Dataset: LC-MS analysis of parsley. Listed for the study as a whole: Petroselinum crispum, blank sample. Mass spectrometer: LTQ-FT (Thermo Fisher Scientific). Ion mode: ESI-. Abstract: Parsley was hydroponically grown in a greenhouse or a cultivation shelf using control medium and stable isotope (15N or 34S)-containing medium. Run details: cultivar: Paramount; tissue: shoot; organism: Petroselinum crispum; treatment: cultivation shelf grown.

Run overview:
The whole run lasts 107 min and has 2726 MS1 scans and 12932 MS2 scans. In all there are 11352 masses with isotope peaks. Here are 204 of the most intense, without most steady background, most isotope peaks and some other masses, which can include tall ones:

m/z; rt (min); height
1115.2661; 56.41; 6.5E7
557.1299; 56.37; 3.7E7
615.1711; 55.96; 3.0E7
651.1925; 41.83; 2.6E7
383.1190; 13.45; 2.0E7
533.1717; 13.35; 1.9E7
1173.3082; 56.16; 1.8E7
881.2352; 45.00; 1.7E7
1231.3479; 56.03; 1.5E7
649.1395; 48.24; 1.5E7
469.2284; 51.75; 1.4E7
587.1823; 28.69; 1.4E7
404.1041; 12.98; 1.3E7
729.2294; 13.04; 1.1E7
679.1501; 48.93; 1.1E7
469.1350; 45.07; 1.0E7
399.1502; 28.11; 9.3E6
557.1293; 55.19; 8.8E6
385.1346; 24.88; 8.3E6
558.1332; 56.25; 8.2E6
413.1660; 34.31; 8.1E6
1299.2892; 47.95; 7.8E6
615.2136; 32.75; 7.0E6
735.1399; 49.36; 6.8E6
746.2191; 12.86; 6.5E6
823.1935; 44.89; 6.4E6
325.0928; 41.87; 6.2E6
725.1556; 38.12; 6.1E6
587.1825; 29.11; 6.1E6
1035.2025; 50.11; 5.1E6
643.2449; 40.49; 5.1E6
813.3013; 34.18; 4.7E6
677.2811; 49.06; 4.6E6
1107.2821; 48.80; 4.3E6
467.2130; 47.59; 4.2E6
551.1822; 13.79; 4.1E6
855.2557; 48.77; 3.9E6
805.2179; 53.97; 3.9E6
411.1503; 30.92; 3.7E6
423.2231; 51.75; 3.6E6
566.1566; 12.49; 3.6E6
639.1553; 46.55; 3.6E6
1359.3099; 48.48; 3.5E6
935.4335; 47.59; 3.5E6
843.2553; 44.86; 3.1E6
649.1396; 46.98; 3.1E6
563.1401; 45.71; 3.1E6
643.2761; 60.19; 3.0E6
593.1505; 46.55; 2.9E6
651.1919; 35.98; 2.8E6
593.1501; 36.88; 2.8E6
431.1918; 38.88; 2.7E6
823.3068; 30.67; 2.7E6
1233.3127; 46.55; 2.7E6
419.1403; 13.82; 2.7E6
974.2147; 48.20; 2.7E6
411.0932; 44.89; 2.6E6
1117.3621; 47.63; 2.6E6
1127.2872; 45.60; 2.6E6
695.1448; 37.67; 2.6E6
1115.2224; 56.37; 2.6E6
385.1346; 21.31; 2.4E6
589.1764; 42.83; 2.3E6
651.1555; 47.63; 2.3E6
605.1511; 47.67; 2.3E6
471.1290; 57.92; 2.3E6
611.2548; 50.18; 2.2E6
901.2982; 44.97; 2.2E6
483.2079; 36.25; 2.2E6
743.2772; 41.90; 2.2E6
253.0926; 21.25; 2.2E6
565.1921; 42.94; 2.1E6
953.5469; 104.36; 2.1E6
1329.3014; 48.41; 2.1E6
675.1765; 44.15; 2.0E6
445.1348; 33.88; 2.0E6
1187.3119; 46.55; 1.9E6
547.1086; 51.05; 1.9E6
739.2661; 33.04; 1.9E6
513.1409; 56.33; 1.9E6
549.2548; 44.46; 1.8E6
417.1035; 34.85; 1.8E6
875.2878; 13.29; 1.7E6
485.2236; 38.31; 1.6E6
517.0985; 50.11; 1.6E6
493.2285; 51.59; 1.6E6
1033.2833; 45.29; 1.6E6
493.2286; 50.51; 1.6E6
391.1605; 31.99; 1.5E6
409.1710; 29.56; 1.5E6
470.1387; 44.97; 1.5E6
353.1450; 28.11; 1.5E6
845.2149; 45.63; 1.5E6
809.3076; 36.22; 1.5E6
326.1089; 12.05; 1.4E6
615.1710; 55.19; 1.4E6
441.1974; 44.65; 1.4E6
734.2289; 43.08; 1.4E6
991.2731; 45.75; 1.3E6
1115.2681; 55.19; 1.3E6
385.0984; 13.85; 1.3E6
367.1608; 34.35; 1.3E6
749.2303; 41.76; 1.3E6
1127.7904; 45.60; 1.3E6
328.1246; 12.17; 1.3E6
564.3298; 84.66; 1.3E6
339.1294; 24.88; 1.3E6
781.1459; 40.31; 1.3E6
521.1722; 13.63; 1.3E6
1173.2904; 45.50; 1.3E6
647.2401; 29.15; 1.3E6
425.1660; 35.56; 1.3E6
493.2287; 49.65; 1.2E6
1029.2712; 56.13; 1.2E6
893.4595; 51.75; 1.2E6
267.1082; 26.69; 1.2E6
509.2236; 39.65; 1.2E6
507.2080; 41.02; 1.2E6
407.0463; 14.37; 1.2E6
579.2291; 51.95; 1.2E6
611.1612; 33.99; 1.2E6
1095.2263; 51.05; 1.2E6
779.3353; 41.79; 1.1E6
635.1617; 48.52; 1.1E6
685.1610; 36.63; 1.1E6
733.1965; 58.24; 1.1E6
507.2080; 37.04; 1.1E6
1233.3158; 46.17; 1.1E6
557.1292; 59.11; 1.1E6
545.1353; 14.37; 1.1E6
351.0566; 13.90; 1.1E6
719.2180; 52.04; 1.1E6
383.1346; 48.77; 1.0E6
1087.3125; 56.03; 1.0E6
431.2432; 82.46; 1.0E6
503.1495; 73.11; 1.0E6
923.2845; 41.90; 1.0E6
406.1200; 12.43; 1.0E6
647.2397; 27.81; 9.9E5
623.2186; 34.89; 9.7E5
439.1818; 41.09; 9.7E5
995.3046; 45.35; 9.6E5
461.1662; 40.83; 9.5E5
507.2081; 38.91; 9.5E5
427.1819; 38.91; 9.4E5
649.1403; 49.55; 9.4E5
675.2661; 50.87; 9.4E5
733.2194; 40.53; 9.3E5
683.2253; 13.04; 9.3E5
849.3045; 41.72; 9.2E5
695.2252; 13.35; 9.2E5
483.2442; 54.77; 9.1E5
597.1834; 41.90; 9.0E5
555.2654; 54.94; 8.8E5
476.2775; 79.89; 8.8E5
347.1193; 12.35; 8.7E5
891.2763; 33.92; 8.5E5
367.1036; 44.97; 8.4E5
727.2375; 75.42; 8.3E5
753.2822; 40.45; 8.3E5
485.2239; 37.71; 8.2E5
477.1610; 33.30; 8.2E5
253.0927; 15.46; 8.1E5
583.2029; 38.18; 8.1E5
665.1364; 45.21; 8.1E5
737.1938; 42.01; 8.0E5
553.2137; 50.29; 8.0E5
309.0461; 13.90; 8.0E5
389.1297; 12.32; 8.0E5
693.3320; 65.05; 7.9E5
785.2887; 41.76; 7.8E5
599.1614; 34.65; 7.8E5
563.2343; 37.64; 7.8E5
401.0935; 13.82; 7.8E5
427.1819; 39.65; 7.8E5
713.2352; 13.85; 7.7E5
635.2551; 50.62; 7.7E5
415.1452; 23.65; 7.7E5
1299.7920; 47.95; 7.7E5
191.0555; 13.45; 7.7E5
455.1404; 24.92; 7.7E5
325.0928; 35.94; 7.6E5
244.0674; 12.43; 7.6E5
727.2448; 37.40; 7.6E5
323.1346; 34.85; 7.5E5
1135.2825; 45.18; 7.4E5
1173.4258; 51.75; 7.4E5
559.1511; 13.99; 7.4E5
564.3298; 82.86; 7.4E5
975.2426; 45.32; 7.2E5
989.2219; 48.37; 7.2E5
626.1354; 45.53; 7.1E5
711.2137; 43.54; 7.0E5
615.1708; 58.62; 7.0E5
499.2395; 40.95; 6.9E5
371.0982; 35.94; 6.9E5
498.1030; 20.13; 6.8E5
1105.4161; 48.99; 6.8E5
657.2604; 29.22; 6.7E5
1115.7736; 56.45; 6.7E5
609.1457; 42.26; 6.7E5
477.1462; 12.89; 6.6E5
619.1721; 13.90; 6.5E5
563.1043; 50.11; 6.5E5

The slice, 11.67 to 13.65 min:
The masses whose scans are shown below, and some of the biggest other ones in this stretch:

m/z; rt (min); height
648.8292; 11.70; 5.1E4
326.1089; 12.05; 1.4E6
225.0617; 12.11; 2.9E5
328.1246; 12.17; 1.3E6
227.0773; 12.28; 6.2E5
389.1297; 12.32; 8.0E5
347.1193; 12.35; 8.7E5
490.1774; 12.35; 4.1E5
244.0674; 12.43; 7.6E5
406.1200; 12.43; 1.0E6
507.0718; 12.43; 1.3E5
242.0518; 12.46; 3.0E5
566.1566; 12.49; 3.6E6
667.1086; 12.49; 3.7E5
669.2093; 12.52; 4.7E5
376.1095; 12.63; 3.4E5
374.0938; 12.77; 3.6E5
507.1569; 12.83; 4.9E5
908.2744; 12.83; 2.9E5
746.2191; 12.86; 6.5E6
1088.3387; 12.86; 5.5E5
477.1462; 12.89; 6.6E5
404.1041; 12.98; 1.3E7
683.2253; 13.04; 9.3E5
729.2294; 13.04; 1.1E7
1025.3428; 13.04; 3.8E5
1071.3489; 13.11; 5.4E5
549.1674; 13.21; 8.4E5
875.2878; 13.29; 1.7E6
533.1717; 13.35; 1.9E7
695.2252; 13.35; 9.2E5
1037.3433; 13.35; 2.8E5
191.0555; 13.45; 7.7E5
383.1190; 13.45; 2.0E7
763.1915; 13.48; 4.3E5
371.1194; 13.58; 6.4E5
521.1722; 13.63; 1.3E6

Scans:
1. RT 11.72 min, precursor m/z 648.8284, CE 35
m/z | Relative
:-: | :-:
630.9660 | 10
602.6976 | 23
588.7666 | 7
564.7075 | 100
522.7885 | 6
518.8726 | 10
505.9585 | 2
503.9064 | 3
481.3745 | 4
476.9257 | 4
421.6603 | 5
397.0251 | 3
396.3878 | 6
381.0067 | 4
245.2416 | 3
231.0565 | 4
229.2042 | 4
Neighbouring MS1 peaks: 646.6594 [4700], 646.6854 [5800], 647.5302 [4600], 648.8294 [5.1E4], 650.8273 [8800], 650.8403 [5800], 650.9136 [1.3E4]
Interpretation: Likely inorganic or metal-containing ion.

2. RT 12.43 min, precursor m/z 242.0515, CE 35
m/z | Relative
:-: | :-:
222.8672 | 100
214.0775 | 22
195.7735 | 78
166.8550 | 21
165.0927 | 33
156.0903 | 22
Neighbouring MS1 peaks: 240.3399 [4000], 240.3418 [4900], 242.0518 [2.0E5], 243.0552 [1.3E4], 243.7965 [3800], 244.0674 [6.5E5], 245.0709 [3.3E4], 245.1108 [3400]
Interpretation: Likely inorganic or metal-containing ion.

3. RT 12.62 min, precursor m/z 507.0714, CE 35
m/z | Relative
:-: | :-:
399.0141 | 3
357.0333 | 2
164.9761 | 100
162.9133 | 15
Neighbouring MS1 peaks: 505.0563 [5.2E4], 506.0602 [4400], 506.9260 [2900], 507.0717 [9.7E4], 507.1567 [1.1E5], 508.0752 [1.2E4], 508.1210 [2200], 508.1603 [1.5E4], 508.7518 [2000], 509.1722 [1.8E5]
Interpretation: Likely inorganic or metal-containing ion. The spectrum may be mixed.

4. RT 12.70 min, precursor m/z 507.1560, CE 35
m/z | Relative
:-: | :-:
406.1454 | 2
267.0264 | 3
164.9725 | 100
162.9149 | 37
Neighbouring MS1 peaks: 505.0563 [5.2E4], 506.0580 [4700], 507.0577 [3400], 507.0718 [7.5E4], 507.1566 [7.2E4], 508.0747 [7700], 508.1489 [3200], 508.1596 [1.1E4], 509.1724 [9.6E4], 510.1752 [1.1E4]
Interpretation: [M-H]- of C23H24N8O4S; best candidate, uncertain: COc1ccc(-c2nc(N3CCOCC3)c3sc(CN(C)c4ncc(C(=O)NO)cn4)cc3n2)cn1. The spectrum may be mixed.

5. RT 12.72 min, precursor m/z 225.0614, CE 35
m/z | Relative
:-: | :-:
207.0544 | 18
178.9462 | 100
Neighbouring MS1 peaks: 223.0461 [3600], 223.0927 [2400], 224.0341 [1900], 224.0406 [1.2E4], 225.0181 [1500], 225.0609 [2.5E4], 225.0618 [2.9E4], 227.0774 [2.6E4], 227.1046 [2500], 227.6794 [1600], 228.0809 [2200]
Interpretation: Ion formula probably C7H13O8-. Some main peaks are unassigned, so the spectrum may be mixed.

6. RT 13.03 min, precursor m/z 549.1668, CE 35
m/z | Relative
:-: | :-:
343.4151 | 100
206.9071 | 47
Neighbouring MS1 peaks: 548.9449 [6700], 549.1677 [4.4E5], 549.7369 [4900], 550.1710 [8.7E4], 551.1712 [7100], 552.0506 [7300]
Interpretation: Ion formula probably C19H33O18-. This scan alone may not settle the call. Some main peaks are unassigned, so the spectrum may be mixed.

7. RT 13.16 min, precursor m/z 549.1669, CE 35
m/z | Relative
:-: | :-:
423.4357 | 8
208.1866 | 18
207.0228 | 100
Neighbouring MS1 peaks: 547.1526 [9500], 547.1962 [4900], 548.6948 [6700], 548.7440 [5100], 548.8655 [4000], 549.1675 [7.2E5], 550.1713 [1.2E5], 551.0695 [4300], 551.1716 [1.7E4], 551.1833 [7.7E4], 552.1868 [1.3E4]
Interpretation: Ion formula probably C19H33O18-. This scan alone may not settle the call.

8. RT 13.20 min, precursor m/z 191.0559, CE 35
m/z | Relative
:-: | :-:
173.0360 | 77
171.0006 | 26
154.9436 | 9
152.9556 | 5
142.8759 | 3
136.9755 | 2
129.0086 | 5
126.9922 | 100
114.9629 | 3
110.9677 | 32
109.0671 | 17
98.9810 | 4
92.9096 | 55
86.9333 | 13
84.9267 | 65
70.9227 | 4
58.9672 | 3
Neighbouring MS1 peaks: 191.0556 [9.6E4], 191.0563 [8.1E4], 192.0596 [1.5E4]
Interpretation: Ion formula probably C7H11O6-. Some main peaks are unassigned, so the spectrum may be mixed.

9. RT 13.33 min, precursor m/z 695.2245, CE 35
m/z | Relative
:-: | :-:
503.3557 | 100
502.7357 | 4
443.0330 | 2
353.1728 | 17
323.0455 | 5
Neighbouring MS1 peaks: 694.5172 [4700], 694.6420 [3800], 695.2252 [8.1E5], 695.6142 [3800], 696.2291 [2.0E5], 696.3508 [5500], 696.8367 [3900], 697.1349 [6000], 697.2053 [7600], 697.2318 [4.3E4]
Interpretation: Ion formula probably C25H43O22-. This scan alone may not settle the call. Some main peaks are unassigned, so the spectrum may be mixed.

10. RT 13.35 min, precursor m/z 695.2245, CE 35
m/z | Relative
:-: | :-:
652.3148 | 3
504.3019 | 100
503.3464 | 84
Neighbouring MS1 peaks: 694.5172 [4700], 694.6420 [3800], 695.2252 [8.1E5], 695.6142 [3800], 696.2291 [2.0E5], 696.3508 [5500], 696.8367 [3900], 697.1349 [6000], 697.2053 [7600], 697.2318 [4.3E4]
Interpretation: Ion formula probably C25H43O22-. This scan alone may not settle the call. Some main peaks are unassigned, so the spectrum may be mixed.

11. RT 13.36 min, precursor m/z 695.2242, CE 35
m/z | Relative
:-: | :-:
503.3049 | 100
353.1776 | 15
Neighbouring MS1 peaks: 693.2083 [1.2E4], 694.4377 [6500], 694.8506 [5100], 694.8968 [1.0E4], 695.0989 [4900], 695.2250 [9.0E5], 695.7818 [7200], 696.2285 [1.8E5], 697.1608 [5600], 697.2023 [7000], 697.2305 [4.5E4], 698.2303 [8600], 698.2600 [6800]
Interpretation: Ion formula probably C25H43O22-. This scan alone may not settle the call. Some main peaks are unassigned, so the spectrum may be mixed.

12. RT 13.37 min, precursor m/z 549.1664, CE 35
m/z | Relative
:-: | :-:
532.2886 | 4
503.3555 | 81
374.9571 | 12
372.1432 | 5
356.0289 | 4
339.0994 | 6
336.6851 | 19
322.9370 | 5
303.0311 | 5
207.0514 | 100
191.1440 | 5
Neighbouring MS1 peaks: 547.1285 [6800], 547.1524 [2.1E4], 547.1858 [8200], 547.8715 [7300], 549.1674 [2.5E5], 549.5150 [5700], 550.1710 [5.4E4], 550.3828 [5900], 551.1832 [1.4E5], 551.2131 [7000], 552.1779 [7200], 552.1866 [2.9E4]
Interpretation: Ion formula probably C19H33O18-. Some main peaks are unassigned, so the spectrum may be mixed.

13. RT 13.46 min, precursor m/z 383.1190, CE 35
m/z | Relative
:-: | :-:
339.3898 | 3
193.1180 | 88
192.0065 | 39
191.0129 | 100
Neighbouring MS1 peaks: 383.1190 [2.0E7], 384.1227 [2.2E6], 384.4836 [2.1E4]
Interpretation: Ion formula probably C14H23O12-. Another ion of the same compound would help confirm this.

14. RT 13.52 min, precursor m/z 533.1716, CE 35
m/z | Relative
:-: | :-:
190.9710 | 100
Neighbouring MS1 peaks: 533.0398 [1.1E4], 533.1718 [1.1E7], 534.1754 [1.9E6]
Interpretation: Ion formula probably C19H33O17-. This scan alone may not settle the call. Some main peaks are unassigned, so the spectrum may be mixed.

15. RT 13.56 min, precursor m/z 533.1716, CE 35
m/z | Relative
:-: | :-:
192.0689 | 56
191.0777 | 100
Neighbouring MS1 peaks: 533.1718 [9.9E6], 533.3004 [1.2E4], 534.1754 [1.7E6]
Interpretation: Ion formula probably C19H33O17-. This scan alone may not settle the call. Some main peaks are unassigned, so the spectrum may be mixed.

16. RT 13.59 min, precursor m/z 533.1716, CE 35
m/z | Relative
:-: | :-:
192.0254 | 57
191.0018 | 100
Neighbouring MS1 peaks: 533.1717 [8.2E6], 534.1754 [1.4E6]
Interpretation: Ion formula probably C19H33O17-. This scan alone may not settle the call. Some main peaks are unassigned, so the spectrum may be mixed.

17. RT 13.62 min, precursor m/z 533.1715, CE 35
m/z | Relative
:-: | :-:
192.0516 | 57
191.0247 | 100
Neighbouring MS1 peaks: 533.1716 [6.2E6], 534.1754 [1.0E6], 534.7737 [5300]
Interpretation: Ion formula probably C19H33O17-. This scan alone may not settle the call. Some main peaks are unassigned, so the spectrum may be mixed.

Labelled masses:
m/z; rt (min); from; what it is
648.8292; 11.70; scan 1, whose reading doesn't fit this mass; not assigned
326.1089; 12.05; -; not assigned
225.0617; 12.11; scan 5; tentatively C7H13O8- (the spectrum may be mixed)
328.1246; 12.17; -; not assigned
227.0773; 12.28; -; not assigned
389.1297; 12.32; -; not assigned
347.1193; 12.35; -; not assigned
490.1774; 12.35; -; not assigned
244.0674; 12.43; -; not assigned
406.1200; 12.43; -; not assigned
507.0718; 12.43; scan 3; probably an inorganic or metal-containing ion
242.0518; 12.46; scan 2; probably an inorganic or metal-containing ion
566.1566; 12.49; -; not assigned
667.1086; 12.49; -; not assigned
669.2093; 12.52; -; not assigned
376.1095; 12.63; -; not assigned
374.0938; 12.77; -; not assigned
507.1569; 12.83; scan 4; tentatively COc1ccc(-c2nc(N3CCOCC3)c3sc(CN(C)c4ncc(C(=O)NO)cn4)cc3n2)cn1, C23H24N8O4S [M-H]- (the spectrum may be mixed)
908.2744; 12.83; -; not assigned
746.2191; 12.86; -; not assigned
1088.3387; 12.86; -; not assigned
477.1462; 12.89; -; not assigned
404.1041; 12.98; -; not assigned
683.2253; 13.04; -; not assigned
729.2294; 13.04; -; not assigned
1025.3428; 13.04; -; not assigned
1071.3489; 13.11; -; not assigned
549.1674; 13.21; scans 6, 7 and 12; tentatively C19H33O18- (the spectrum may be mixed)
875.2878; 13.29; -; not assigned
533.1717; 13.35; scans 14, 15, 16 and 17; tentatively C19H33O17- (the spectrum may be mixed)
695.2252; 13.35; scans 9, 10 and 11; tentatively C25H43O22- (the spectrum may be mixed)
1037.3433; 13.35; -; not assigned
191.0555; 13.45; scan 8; tentatively C7H11O6- (the spectrum may be mixed)
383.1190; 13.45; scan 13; tentatively C14H23O12-
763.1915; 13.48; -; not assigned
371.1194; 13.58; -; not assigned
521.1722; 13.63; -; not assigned